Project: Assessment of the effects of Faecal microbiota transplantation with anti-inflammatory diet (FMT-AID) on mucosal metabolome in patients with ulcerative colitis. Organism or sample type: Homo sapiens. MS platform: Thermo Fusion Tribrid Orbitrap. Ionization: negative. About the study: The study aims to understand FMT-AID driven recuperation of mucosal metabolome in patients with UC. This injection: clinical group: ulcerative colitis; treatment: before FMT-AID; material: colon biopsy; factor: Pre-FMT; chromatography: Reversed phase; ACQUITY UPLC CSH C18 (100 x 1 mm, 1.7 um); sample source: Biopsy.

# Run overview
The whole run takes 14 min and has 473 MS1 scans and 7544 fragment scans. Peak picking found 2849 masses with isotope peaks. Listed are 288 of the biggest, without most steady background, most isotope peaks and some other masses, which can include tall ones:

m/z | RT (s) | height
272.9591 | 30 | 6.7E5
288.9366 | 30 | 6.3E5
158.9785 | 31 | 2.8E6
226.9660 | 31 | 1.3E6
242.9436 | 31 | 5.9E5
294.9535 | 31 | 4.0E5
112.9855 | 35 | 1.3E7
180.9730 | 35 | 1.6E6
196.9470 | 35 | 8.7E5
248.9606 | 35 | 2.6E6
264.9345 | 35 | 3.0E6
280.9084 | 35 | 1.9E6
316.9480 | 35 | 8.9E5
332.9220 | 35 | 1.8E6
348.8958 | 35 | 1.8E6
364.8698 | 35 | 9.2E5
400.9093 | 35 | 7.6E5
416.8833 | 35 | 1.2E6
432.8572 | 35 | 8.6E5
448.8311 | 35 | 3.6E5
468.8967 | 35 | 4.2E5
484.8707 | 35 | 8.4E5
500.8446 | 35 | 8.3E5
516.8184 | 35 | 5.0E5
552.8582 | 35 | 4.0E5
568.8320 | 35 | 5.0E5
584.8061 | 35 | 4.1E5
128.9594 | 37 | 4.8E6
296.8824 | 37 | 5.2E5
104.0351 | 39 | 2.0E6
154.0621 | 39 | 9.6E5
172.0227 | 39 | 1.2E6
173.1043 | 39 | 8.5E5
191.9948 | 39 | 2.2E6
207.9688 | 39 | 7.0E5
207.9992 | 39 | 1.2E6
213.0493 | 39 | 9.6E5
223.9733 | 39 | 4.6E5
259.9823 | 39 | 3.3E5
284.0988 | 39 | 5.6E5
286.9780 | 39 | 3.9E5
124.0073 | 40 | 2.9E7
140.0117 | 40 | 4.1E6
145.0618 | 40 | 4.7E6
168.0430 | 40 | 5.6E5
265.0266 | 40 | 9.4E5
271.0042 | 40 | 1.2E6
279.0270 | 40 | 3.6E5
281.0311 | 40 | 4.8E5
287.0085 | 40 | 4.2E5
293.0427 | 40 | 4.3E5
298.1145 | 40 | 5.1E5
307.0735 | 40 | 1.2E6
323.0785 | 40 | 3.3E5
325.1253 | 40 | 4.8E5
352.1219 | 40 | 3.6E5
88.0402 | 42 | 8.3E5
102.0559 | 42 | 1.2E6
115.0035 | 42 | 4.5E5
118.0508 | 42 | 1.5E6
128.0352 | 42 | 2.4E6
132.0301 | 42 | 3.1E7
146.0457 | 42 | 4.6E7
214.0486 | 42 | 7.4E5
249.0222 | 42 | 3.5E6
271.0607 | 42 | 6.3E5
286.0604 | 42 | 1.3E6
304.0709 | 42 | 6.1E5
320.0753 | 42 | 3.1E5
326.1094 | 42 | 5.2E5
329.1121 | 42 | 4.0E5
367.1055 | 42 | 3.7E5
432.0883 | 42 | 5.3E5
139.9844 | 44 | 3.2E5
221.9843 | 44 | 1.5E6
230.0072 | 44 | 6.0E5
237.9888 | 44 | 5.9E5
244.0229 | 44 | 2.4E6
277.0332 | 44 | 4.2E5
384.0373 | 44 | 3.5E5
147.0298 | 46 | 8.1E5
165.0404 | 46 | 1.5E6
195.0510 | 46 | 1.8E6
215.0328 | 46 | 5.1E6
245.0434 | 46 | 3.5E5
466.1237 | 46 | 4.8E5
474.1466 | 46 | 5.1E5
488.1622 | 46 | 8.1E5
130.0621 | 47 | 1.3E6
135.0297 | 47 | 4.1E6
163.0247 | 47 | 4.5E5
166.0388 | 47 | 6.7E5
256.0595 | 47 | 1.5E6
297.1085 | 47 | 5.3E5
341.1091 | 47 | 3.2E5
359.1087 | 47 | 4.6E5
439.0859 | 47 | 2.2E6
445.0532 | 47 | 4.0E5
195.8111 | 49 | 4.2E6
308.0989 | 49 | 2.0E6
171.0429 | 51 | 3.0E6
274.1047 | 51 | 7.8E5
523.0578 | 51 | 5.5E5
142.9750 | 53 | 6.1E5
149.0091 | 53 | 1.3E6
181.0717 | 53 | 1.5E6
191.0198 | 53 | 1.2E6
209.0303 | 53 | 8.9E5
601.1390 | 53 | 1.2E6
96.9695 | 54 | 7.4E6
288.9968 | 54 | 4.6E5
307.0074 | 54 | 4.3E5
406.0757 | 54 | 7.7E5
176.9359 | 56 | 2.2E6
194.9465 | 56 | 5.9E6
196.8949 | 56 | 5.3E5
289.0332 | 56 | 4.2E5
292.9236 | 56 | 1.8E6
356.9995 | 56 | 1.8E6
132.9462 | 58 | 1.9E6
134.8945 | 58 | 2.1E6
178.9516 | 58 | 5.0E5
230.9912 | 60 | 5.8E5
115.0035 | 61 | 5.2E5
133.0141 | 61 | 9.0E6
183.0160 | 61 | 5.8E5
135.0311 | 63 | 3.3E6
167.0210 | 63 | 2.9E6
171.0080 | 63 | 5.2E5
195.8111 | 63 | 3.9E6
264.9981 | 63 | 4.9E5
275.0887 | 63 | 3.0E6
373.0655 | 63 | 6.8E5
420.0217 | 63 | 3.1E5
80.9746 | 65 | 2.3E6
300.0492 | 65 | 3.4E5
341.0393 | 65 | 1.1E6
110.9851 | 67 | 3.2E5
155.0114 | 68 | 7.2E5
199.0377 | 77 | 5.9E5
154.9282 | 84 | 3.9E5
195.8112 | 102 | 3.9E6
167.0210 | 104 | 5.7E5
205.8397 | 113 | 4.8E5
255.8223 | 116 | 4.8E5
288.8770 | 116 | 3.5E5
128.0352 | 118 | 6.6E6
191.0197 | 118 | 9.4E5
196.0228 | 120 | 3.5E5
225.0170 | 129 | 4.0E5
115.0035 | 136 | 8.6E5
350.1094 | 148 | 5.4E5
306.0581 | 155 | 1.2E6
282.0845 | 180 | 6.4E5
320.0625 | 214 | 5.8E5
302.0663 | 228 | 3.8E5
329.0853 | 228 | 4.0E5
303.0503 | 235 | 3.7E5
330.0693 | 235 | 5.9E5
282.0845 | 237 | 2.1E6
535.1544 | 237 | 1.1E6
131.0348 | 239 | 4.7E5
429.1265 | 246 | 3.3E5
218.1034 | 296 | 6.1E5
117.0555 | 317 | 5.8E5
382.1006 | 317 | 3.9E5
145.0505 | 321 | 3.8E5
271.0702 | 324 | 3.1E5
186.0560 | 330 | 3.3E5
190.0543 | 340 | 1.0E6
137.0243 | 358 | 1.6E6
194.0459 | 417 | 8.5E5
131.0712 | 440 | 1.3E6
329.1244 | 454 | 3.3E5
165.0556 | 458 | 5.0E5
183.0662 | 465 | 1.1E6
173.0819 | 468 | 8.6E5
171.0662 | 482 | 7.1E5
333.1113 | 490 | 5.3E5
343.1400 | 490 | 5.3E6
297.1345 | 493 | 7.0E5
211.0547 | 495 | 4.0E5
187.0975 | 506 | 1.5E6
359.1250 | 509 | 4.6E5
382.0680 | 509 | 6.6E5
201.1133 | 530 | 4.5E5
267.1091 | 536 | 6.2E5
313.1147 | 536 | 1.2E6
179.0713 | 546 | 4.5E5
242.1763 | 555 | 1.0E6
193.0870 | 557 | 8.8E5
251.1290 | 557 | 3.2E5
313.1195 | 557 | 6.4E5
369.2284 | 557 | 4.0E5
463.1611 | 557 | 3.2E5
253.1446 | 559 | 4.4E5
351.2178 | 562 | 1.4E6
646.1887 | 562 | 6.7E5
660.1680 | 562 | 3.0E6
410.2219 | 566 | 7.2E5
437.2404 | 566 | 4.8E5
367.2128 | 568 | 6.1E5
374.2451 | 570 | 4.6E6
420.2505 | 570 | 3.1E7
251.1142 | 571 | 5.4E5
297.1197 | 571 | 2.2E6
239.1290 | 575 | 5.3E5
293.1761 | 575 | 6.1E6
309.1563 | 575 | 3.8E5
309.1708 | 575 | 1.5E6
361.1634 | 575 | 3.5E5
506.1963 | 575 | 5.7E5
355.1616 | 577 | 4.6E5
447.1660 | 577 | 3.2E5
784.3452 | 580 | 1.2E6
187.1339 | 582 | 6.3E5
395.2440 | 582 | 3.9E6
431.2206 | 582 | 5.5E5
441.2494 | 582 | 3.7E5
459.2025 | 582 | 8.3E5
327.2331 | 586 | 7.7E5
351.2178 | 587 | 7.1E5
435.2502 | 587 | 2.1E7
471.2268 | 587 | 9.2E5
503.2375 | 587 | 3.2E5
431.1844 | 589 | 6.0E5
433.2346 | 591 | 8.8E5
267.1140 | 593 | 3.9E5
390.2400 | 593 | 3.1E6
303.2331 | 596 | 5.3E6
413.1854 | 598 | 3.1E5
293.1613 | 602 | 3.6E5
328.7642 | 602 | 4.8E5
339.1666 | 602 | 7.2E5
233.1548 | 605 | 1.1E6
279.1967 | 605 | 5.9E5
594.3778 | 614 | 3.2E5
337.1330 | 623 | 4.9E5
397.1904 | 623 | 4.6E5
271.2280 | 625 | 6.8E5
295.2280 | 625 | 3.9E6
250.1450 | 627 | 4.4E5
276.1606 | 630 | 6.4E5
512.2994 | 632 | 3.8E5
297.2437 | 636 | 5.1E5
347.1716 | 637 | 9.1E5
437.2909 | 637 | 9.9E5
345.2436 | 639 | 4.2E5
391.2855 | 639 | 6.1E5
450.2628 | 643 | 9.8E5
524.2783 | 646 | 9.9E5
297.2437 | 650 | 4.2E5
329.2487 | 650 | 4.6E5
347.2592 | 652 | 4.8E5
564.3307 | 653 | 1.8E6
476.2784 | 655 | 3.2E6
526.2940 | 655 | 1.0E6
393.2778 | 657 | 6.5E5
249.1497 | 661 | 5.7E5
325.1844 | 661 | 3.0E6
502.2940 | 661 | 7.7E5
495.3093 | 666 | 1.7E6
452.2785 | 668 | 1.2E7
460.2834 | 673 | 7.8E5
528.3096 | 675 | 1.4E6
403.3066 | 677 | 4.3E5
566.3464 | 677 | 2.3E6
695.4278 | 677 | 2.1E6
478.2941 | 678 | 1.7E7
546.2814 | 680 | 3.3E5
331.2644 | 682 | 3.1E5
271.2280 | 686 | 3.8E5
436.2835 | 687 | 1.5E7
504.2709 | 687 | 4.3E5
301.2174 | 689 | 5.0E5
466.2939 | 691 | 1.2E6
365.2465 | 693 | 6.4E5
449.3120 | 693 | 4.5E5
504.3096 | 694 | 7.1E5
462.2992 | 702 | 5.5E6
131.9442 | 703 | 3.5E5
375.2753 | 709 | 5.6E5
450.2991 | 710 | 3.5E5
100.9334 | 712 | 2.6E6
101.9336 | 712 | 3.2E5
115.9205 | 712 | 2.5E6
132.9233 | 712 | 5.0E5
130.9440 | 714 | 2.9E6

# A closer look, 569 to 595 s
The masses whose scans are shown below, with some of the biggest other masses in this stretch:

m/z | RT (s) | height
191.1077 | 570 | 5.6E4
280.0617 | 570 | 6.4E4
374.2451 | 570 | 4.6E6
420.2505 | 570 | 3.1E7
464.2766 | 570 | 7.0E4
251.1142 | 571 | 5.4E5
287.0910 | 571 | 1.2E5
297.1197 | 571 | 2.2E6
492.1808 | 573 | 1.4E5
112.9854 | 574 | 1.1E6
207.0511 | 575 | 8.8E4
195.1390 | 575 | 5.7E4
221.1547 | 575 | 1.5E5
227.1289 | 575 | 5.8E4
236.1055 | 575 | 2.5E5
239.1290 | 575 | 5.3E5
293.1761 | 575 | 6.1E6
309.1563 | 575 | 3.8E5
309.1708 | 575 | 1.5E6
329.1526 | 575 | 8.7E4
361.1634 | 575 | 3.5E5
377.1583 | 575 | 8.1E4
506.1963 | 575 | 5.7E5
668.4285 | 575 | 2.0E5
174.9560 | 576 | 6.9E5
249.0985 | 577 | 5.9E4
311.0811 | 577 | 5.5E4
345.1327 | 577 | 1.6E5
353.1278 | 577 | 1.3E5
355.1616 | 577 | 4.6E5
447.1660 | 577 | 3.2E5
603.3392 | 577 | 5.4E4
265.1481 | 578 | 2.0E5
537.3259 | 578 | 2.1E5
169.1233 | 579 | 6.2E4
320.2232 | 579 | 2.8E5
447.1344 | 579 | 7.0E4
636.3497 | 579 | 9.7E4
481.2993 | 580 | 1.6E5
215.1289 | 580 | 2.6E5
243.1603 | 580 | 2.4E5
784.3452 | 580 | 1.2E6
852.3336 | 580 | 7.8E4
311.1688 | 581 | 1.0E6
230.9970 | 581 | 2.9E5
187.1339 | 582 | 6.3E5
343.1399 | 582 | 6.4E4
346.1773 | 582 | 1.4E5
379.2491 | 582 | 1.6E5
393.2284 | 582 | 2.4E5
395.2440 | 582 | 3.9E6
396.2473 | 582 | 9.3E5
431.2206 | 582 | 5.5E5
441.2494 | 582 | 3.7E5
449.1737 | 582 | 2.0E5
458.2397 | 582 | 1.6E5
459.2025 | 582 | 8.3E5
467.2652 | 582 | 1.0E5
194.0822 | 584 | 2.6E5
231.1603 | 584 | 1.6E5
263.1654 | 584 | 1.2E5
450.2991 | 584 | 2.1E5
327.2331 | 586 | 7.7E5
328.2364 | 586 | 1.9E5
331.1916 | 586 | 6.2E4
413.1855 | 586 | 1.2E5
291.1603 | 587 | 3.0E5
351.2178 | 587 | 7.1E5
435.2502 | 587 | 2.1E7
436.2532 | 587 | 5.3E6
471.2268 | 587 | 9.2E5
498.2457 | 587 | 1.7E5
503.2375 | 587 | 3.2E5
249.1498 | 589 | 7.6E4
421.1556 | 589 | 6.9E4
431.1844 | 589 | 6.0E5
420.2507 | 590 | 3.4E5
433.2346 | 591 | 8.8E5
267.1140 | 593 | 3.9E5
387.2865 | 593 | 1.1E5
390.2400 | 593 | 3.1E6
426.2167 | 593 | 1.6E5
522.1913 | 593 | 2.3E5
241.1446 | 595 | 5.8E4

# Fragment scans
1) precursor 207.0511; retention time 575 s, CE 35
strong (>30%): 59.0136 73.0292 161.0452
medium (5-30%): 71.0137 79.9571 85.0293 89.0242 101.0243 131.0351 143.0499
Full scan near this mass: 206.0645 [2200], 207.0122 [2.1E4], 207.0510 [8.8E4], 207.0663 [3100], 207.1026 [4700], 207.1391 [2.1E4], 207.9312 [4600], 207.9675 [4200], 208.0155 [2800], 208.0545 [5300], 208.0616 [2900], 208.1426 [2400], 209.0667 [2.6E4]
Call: Ion formula C7H11O7-; adduct and structure open. Estimated probability 1.00.

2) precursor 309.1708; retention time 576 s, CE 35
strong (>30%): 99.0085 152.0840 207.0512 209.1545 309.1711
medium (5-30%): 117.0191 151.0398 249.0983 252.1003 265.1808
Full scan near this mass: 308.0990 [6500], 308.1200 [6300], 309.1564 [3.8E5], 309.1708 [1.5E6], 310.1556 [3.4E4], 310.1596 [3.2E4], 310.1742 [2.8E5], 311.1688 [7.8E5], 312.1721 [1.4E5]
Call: C17H25O5-; most likely C17H26O5 as [M-H]-. No structure assigned. Estimated probability 0.98.

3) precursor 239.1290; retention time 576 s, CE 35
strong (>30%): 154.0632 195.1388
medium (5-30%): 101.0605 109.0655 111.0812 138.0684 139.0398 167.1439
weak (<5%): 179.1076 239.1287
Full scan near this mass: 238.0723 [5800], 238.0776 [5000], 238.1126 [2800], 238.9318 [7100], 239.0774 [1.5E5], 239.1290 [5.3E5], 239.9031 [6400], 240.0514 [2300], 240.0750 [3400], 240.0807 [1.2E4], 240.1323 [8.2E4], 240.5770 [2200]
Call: C13H19O4-; most likely C13H20O4 as [M-H]-. No structure assigned. Estimated probability 0.98.
Possible structures for C13H20O4 [M-H]- (probability): CC(C)CC(=O)C1=C(O)C(CC(C)C)OC1=O 7% | CC(C)(C)C(=O)C1(O)OC(=O)C=C1C(C)(C)C (in silico) 7% | something else 86%

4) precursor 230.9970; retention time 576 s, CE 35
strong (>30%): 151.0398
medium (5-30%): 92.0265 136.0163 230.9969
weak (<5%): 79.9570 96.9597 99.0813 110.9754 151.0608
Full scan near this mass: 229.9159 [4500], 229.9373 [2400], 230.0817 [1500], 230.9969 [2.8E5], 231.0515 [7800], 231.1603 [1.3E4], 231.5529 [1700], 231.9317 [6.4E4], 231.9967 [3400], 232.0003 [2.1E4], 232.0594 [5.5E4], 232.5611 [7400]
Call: C8H7O6S-; most likely C8H8O6S as [M-H]-. No structure assigned. Estimated probability 1.00.
Possible structures for C8H8O6S [M-H]- (probability): methyl-4-hydroxybenzoate O-sulfate, COC(=O)c1ccc(OS(=O)(=O)O)cc1 49% | Vanillin-4-sulfate, COc1cc(C=O)ccc1OS(=O)(=O)O 4% | COC(=O)c1cccc(OS(=O)(=O)O)c1 (in silico) 3% | something else 44%

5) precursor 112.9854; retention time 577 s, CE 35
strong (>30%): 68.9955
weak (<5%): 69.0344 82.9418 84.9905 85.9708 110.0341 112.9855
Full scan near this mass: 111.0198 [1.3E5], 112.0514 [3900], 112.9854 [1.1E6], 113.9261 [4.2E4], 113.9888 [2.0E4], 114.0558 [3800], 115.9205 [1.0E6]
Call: [M-H]- of C2HF3O2, probably Trifluoroacetic acid, O=C(O)C(F)(F)F. Estimated probability 0.81. Class: Carboxylic acids and derivatives.
Possible structures for C2HF3O2 [M-H]- (probability): Trifluoroacetic acid, O=C(O)C(F)(F)F 81% | something else 19%

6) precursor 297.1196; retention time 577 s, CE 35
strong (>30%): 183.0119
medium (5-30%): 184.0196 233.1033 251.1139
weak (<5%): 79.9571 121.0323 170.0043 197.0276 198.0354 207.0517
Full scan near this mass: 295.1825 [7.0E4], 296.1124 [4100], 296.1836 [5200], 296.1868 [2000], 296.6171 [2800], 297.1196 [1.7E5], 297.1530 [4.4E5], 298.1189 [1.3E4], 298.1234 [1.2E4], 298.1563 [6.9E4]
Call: Unknown. The spectrum may be mixed.

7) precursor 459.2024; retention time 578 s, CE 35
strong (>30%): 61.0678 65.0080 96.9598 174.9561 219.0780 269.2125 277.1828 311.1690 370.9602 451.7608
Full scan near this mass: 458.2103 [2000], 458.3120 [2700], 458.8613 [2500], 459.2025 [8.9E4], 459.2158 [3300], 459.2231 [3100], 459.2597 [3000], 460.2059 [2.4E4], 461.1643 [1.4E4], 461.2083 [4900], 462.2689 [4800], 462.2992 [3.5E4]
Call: Best ion formula, uncertain: C25H31O8-. This scan alone may not settle the call. Some main peaks are unassigned, so the spectrum may be mixed.

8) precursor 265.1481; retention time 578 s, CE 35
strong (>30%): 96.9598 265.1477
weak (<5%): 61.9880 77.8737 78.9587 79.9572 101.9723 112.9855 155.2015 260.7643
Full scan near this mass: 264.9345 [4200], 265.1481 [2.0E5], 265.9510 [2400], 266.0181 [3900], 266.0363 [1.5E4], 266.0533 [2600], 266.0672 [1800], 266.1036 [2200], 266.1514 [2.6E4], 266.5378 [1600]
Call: [M-H]- of C12H26O4S; probably Dodecyl sulfate, CCCCCCCCCCCCOS(=O)(=O)O or a near isomer. Estimated probability 0.73. Class: Organic sulfuric acids and derivatives.

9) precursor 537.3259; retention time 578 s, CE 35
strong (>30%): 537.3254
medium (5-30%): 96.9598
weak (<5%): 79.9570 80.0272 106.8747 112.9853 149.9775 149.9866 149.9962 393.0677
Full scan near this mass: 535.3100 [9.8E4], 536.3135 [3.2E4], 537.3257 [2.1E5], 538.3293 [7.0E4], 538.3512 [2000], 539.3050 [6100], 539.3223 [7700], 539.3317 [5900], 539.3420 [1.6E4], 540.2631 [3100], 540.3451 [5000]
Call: Ion formula C30H49O6S-; adduct and structure open. This scan alone may not settle the call.

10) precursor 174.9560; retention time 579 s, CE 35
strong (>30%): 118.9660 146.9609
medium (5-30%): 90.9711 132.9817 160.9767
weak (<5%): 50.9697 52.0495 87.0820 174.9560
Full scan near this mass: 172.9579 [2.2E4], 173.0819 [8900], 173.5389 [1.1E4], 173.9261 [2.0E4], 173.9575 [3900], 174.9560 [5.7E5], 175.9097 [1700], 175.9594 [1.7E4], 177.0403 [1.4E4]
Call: Likely calcium adduct ion: CaC3H3O6-. Estimated probability 0.89.

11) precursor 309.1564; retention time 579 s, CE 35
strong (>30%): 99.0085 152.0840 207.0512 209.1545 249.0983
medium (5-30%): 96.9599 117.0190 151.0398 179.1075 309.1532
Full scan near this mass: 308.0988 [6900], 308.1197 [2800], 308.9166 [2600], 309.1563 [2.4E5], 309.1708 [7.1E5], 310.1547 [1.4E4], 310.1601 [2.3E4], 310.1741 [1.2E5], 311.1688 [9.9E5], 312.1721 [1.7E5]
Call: Unknown. The spectrum may be mixed.

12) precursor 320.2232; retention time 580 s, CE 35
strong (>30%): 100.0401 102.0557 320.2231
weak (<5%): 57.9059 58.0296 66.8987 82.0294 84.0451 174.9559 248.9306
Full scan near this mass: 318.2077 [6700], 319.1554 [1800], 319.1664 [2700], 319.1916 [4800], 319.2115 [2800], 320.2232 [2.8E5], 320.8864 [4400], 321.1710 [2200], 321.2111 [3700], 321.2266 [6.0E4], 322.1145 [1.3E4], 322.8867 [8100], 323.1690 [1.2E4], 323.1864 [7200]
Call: C19H30NO3-; most likely C19H31NO3 as [M-H]-. No structure assigned. Estimated probability 0.99. Class: Benzene and substituted derivatives.
Possible structures for C19H31NO3 [M-H]- (probability): CC(C)(C)c1cc(CCC(=O)NCCO)cc(C(C)(C)C)c1O 49% | something else 51%

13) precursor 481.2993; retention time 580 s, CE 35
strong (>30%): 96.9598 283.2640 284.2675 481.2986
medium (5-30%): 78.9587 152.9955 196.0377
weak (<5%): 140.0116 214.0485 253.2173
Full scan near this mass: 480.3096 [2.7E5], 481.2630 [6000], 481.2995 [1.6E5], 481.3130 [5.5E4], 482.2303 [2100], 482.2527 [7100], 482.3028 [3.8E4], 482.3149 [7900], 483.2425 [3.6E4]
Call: C27H45O5S-; most likely C27H46O5S as [M-H]-. No structure assigned. Estimated probability 0.94. Class: Steroids and steroid derivatives.
Possible structures for C27H46O5S [M-H]- (probability): larsucosterol, CC(CCCC(C)(C)O)C1CCC2C3CC=C4CC(OS(=O)(=O)O)CCC4(C)C3CCC12C 45% | CC(C)CCCC(C)C1CCC2C3CC4OC45CC(OS(=O)(=O)O)CCC5(C)C3CCC12C 7% | hydroxycholesterol 3-sulfate, CC(C)C(O)CCC(C)C1CCC2C3CC=C4CC(OS(=O)(=O)O)CCC4(C)C3CCC12C 5% | hydroxycholesterol 24-sulfate, CC(C)C(CCC(C)C1CCC2C3CC=C4CC(O)CCC4(C)C3CCC12C)OS(=O)(=O)O 4% | CC(C)CCCC(C)C1CCC2C3C(O)C=C4CC(OS(=O)(=O)O)CCC4(C)C3CCC12C 4% | something else 35%

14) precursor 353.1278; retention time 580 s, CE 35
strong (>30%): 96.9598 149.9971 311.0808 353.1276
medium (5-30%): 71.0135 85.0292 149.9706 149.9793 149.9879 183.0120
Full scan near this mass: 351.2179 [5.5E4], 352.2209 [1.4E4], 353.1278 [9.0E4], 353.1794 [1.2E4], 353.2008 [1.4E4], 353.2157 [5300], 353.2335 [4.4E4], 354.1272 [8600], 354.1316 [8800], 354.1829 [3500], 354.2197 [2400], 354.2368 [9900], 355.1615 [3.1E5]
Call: Losses from the precursor: C3H6 to 311.0808.

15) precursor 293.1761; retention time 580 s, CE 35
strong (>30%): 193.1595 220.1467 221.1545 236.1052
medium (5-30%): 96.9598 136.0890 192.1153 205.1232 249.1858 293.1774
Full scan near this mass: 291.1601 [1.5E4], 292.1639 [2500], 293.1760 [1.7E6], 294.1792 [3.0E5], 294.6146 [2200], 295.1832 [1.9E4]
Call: Formula only (level 4): ion C17H25O4-; adduct uncertain.

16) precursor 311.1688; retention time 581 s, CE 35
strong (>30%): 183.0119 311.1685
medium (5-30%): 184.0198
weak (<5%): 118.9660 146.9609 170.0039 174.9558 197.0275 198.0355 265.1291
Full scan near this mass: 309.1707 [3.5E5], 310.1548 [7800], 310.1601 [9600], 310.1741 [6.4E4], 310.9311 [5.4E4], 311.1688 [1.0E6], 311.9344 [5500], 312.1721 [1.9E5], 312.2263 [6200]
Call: Ion formula C17H27O3S-; adduct and structure open. Estimated probability 1.00. Class: Benzene and substituted derivatives.

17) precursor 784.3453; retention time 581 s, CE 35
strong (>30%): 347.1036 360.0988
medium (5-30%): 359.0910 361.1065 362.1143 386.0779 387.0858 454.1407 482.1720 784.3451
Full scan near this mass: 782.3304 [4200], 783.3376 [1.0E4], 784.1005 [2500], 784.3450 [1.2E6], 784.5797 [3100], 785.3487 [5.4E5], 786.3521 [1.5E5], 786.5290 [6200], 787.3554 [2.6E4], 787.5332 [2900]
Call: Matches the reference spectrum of Rifaximin. Formula C43H51N3O11, ion [M-H]-, structure COC1C=COC2(C)Oc3c(C)c(O)c4c(O)c(c5c(nc6cc(C)ccn65)c4c3C2=O)NC(=O)C(C)=CC=CC(C)C(O)C(C)C(O)C(C)C(OC(C)=O)C1C. Compound class: Macrolactams.

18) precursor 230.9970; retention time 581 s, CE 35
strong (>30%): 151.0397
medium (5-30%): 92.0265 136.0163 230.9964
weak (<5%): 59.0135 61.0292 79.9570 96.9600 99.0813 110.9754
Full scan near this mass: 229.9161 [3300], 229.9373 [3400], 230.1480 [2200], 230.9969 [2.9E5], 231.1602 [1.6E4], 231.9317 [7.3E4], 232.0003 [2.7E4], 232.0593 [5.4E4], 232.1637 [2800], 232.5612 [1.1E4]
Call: C8H7O6S-; most likely C8H8O6S as [M-H]-. No structure assigned. Estimated probability 1.00.
Possible structures for C8H8O6S [M-H]- (probability): methyl-4-hydroxybenzoate O-sulfate, COC(=O)c1ccc(OS(=O)(=O)O)cc1 49% | Vanillin-4-sulfate, COc1cc(C=O)ccc1OS(=O)(=O)O 4% | COC(=O)c1cccc(OS(=O)(=O)O)c1 (in silico) 3% | something else 44%

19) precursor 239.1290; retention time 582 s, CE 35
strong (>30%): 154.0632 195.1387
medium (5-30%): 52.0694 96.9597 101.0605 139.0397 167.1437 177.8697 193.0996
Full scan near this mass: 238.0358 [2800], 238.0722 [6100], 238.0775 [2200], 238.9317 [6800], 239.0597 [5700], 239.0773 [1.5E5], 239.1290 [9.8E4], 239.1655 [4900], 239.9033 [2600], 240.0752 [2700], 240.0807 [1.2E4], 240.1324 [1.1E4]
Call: C13H19O4-; most likely C13H20O4 as [M-H]-. No structure assigned. Estimated probability 0.95.
Possible structures for C13H20O4 [M-H]- (probability): CC(C)CC(=O)C1=C(O)C(CC(C)C)OC1=O 7% | CC(C)(C)C(=O)C1(O)OC(=O)C=C1C(C)(C)C (in silico) 7% | something else 86%

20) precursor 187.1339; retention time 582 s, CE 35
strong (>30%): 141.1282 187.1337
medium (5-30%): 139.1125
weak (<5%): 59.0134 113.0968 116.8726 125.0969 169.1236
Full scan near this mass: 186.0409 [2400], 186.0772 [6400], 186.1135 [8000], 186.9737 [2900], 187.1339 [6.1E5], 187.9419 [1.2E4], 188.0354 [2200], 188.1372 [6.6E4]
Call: Ion formula C10H19O3-; adduct and structure open. Estimated probability 1.00. Class: Fatty Acyls.

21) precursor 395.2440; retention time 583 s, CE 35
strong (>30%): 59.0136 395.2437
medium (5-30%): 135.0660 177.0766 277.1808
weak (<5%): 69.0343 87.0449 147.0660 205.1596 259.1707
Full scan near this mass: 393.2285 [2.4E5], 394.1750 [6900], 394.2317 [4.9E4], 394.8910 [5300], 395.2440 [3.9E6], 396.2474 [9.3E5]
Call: Ion formula C22H35O6-; adduct and structure open. Estimated probability 1.00.

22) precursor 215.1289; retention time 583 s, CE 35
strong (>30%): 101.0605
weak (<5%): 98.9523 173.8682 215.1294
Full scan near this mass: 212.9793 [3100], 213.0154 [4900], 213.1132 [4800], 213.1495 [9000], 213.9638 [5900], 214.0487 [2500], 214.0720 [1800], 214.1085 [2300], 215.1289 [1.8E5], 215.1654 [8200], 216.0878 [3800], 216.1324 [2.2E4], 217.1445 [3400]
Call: Ion formula C11H19O4-; adduct and structure open. Estimated probability 0.98.

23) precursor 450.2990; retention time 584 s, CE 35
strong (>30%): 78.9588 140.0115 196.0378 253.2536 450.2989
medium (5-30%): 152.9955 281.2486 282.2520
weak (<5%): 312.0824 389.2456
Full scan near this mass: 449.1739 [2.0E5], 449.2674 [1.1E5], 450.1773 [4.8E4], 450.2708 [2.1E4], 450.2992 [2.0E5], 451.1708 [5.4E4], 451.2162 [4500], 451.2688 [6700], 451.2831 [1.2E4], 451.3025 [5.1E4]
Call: Ion formula C22H45NO6P-; adduct and structure open. Estimated probability 1.00. Class: Glycerophospholipids.

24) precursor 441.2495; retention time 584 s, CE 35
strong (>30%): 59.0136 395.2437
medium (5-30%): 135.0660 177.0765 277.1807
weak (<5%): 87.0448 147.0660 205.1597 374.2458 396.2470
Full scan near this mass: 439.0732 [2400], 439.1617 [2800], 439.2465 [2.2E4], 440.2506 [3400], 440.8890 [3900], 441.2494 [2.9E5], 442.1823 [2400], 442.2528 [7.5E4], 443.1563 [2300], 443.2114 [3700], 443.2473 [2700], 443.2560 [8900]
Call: Elutes with scan 21, and together they fit one molecule, C22H36O6, as [M-H]- there and [M+HCOO]- here. That would make the ion C23H37O8-.

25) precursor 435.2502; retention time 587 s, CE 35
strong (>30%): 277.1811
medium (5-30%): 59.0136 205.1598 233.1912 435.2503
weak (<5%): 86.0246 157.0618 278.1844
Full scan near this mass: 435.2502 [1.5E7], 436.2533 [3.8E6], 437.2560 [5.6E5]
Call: C23H35N2O6-; most likely C23H36N2O6 as [M-H]-. No structure assigned. Estimated probability 0.97. Class: Carboxylic acids and derivatives.
Possible structures for C23H36N2O6 [M-H]- (probability): CC(C)(C)c1cc(CCC(=O)OCCNC(=O)C(=O)NCCO)cc(C(C)(C)C)c1O (in silico) 22% | something else 78%

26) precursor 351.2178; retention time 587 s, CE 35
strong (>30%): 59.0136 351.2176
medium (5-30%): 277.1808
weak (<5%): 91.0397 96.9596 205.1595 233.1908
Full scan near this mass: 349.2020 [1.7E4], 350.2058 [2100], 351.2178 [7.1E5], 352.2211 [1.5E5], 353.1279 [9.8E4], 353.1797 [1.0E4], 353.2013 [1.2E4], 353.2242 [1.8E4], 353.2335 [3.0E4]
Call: Ion formula C20H31O5-; adduct and structure open. Estimated probability 1.00.

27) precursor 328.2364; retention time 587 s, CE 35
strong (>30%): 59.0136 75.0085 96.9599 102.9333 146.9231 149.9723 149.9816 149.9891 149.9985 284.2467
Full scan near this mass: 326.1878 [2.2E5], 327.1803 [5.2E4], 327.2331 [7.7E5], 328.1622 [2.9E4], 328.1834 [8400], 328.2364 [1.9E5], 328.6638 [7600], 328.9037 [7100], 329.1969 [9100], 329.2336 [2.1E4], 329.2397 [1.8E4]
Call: Ion formula C22H31O2-; adduct and structure open. The selected precursor is its M+1 isotope peak.

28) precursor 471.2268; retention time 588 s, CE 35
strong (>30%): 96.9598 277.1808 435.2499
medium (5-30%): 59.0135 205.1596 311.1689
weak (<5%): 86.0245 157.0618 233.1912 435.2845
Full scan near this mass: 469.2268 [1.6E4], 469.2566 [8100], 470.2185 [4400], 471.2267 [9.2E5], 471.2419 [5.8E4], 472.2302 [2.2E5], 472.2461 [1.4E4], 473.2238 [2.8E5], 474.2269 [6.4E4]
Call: Elutes with scan 25, and together they fit one molecule, C23H36N2O6, as [M-H]- there and [M+Cl]- here. The ion is then C23H36ClN2O6-.
Possible structures for C23H36N2O6 [M+Cl]- (probability): CC(C)(C)c1cc(CCC(=O)OCCNC(=O)C(=O)NCCO)cc(C(C)(C)C)c1O (in silico) 21% | something else 79%

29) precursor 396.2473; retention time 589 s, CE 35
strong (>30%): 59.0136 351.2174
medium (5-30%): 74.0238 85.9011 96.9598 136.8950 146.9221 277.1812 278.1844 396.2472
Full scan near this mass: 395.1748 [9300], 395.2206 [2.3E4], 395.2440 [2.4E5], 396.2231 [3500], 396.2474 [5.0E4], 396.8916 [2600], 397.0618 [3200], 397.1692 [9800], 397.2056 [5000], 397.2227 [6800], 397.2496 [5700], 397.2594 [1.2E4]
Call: Tentatively CC(C)(C)c1cc(CCC(=O)OCC(CO)(CO)CO)cc(C(C)(C)C)c1O (C22H36O6, [M-H]-). The selected precursor is its M+1 isotope peak. Estimated probability 0.68.

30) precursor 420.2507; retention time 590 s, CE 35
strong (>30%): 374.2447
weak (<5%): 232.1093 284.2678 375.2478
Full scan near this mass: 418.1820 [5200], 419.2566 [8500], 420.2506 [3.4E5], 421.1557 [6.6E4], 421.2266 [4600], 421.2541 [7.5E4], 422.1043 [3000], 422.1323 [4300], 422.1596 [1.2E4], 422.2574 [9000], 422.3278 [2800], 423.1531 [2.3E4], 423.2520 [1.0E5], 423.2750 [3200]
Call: Best ion formula, uncertain: C22H34N3O5-. Estimated probability 0.56.

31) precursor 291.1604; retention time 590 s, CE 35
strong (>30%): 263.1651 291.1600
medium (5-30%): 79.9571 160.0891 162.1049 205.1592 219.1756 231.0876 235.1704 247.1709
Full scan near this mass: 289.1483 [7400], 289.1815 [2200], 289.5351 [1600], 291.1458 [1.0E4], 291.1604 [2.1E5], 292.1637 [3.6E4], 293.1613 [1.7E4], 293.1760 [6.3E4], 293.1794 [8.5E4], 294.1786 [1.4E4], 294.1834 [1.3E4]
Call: Ion formula C17H23O4-; adduct and structure open. Estimated probability 1.00.

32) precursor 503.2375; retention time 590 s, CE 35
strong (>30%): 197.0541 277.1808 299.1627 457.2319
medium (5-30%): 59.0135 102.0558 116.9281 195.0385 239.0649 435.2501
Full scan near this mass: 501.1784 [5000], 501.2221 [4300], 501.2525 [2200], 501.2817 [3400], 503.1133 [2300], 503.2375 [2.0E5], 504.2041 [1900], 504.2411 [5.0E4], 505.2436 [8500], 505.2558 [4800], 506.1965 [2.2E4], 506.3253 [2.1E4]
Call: Appears at about the same time as scan 25, and the two masses fit one molecule, C23H36N2O6, as [M-H]- there and [M-H+HCOONa]- here. So this ion is probably C24H36N2NaO8-.

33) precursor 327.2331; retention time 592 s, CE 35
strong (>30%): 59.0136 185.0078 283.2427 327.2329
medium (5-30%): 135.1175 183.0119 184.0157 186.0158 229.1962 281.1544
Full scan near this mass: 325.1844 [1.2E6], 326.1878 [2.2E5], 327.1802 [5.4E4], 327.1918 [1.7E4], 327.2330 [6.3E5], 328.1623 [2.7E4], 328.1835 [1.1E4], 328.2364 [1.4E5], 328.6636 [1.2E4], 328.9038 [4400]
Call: C22H31O2-; most likely C22H32O2 as [M-H]-. No structure assigned. Estimated probability 0.97. Class: Fatty Acyls.

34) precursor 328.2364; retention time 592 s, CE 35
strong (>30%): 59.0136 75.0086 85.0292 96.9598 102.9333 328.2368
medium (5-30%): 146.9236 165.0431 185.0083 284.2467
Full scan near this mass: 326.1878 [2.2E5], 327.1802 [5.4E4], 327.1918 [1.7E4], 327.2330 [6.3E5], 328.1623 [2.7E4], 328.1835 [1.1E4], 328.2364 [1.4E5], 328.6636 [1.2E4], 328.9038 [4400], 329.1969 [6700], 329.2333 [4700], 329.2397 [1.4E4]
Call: Ion formula C22H31O2-; adduct and structure open. The selected precursor is its M+1 isotope peak.

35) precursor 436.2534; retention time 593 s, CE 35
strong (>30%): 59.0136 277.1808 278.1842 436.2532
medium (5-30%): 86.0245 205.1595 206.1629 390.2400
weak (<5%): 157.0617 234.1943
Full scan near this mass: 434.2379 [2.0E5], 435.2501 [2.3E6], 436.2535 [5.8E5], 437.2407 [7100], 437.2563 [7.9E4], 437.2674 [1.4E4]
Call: C23H35N2O6-; most likely C23H36N2O6 as [M-H]-. No structure assigned. Estimated probability 0.90. Class: Carboxylic acids and derivatives. The selected precursor is its M+1 isotope peak.

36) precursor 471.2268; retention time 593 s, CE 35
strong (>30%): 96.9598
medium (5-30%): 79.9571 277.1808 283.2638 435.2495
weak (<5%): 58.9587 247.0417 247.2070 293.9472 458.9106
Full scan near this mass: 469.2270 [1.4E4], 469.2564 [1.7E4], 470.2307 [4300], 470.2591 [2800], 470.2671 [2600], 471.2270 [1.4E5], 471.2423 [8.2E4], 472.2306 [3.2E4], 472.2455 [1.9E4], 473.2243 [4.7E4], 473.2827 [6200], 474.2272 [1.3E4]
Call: Appears at about the same time as scan 25, and together they fit one molecule, C23H36N2O6, as [M-H]- there and [M+Cl]- here. So this ion is probably C23H36ClN2O6-.

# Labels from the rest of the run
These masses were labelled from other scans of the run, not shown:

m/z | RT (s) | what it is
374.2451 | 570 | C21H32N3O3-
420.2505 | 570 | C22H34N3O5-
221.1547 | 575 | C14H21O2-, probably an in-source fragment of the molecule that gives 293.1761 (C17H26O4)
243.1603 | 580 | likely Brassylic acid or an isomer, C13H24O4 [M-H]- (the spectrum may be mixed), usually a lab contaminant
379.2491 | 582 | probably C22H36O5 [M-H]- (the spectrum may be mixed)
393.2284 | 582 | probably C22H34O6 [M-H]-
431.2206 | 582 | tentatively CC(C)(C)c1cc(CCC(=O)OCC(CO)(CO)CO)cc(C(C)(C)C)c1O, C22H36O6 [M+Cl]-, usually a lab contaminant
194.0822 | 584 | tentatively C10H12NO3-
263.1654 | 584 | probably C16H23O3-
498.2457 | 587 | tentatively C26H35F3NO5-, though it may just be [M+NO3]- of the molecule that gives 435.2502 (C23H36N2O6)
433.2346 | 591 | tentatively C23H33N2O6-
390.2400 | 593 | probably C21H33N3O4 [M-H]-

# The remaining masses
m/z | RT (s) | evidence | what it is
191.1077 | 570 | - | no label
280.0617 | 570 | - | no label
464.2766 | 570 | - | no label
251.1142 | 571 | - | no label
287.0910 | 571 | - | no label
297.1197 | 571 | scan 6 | no label
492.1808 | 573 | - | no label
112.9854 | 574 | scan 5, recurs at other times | likely Trifluoroacetic acid, C2HF3O2 [M-H]-, usually a lab contaminant (perhaps background, or a peak's tail)
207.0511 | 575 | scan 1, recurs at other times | C7H11O7- (perhaps background, or a peak's tail)
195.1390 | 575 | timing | probably an in-source fragment of the molecule that gives 239.1290 (C13H20O4)
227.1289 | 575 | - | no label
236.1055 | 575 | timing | probably an in-source fragment of the molecule that gives 293.1761 (C17H26O4)
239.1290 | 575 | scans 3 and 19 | probably C13H20O4 [M-H]-
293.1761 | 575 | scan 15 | C17H25O4-, which with 329.1526, 361.1634, 221.1547 and 236.1055 fits [M-H]- of C17H26O4
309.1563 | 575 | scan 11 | no label
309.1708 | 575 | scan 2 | probably C17H26O5 [M-H]-
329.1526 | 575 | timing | probably [M+Cl]- of the molecule that gives 293.1761 (C17H26O4)
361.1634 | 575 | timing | probably [M-H+HCOONa]- of the molecule that gives 293.1761 (C17H26O4)
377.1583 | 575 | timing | probably [M-H+HCOONa]- of the molecule that gives 309.1708 (C17H26O5)
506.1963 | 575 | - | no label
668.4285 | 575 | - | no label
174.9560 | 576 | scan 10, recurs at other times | probably a calcium adduct ion (perhaps background, or a peak's tail)
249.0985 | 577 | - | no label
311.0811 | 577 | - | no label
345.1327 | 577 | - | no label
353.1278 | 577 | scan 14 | no label
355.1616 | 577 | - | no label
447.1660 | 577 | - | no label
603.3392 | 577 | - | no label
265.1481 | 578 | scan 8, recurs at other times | likely Dodecyl sulfate or an isomer, C12H26O4S [M-H]-, usually a lab contaminant (perhaps background, or a peak's tail)
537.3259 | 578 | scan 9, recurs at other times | probably C30H49O6S- (perhaps background, or a peak's tail)
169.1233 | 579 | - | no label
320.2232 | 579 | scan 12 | probably C19H31NO3 [M-H]-
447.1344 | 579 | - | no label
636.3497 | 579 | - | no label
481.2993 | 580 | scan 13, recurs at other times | probably C27H46O5S [M-H]- (perhaps background, or a peak's tail)
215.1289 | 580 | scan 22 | C11H19O4-
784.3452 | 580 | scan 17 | putatively Rifaximin, C43H51N3O11 [M-H]-
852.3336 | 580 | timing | probably [M-H+HCOONa]- of the molecule that gives 784.3452 (putatively Rifaximin)
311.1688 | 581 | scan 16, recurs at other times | C17H27O3S- (perhaps background, or a peak's tail)
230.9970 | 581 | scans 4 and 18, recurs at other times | probably C8H8O6S [M-H]- (perhaps background, or a peak's tail)
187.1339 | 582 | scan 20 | C10H19O3-
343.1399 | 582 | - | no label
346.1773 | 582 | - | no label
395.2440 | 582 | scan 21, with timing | probably [M-H]- of the molecule that gives 431.2206 (C22H36O6), usually a lab contaminant
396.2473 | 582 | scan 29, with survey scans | probably an isotope peak of 395.2440
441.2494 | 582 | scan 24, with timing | probably [M+HCOO]- of the molecule that gives 431.2206 (C22H36O6), usually a lab contaminant
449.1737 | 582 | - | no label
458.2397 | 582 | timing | probably [M+NO3]- of the molecule that gives 431.2206 (C22H36O6), usually a lab contaminant
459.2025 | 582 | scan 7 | tentatively C25H31O8- (the spectrum may be mixed)
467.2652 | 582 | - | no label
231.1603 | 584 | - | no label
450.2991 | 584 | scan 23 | C22H45NO6P-
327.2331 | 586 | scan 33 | probably C22H32O2 [M-H]-
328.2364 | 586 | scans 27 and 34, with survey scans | probably an isotope peak of 327.2331
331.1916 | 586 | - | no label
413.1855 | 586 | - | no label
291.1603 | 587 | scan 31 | C17H23O4-
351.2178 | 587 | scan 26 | C20H31O5-
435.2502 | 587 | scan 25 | probably C23H36N2O6 [M-H]-
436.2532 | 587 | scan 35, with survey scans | probably an isotope peak of 435.2502
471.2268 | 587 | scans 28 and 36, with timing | probably [M+Cl]- of the molecule that gives 435.2502 (C23H36N2O6)
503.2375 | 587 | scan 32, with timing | probably [M-H+HCOONa]- of the molecule that gives 435.2502 (C23H36N2O6)
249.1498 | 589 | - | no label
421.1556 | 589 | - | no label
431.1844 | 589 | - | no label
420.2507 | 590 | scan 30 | tentatively C22H34N3O5-
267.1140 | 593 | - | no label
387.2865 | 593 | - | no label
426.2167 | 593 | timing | probably [M+Cl]- of the molecule that gives 390.2400 (C21H33N3O4)
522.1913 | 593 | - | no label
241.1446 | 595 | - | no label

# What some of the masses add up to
- At 575 s, 2 masses probably come from one molecule, C17H26O5: 309.1708 [M-H]- and 377.1583 [M-H+HCOONa]-.
- At 575 s, 2 masses probably come from one molecule, C13H20O4: 239.1290 [M-H]- and 195.1390 fragment.
- At 575 s, 5 masses probably come from one molecule, C17H26O4: 293.1761 [M-H]-, 329.1526 [M+Cl]-, 361.1634 [M-H+HCOONa]-, 221.1547 fragment and 236.1055 fragment.
- At 580 s, 2 masses probably come from one molecule, putatively Rifaximin (C43H51N3O11): 784.3452 [M-H]- and 852.3336 [M-H+HCOONa]-.
- At 582 s, 4 masses probably come from one molecule, tentatively CC(C)(C)c1cc(CCC(=O)OCC(CO)(CO)CO)cc(C(C)(C)C)c1O (C22H36O6), usually a lab contaminant: 431.2206 [M+Cl]-, 395.2440 [M-H]-, 441.2494 [M+HCOO]- and 458.2397 [M+NO3]-.
- At 587 s, 3 masses probably come from one molecule, C23H36N2O6: 435.2502 [M-H]-, 471.2268 [M+Cl]- and 503.2375 [M-H+HCOONa]-.
- At 593 s, 2 masses probably come from one molecule, C21H33N3O4: 390.2400 [M-H]- and 426.2167 [M+Cl]-.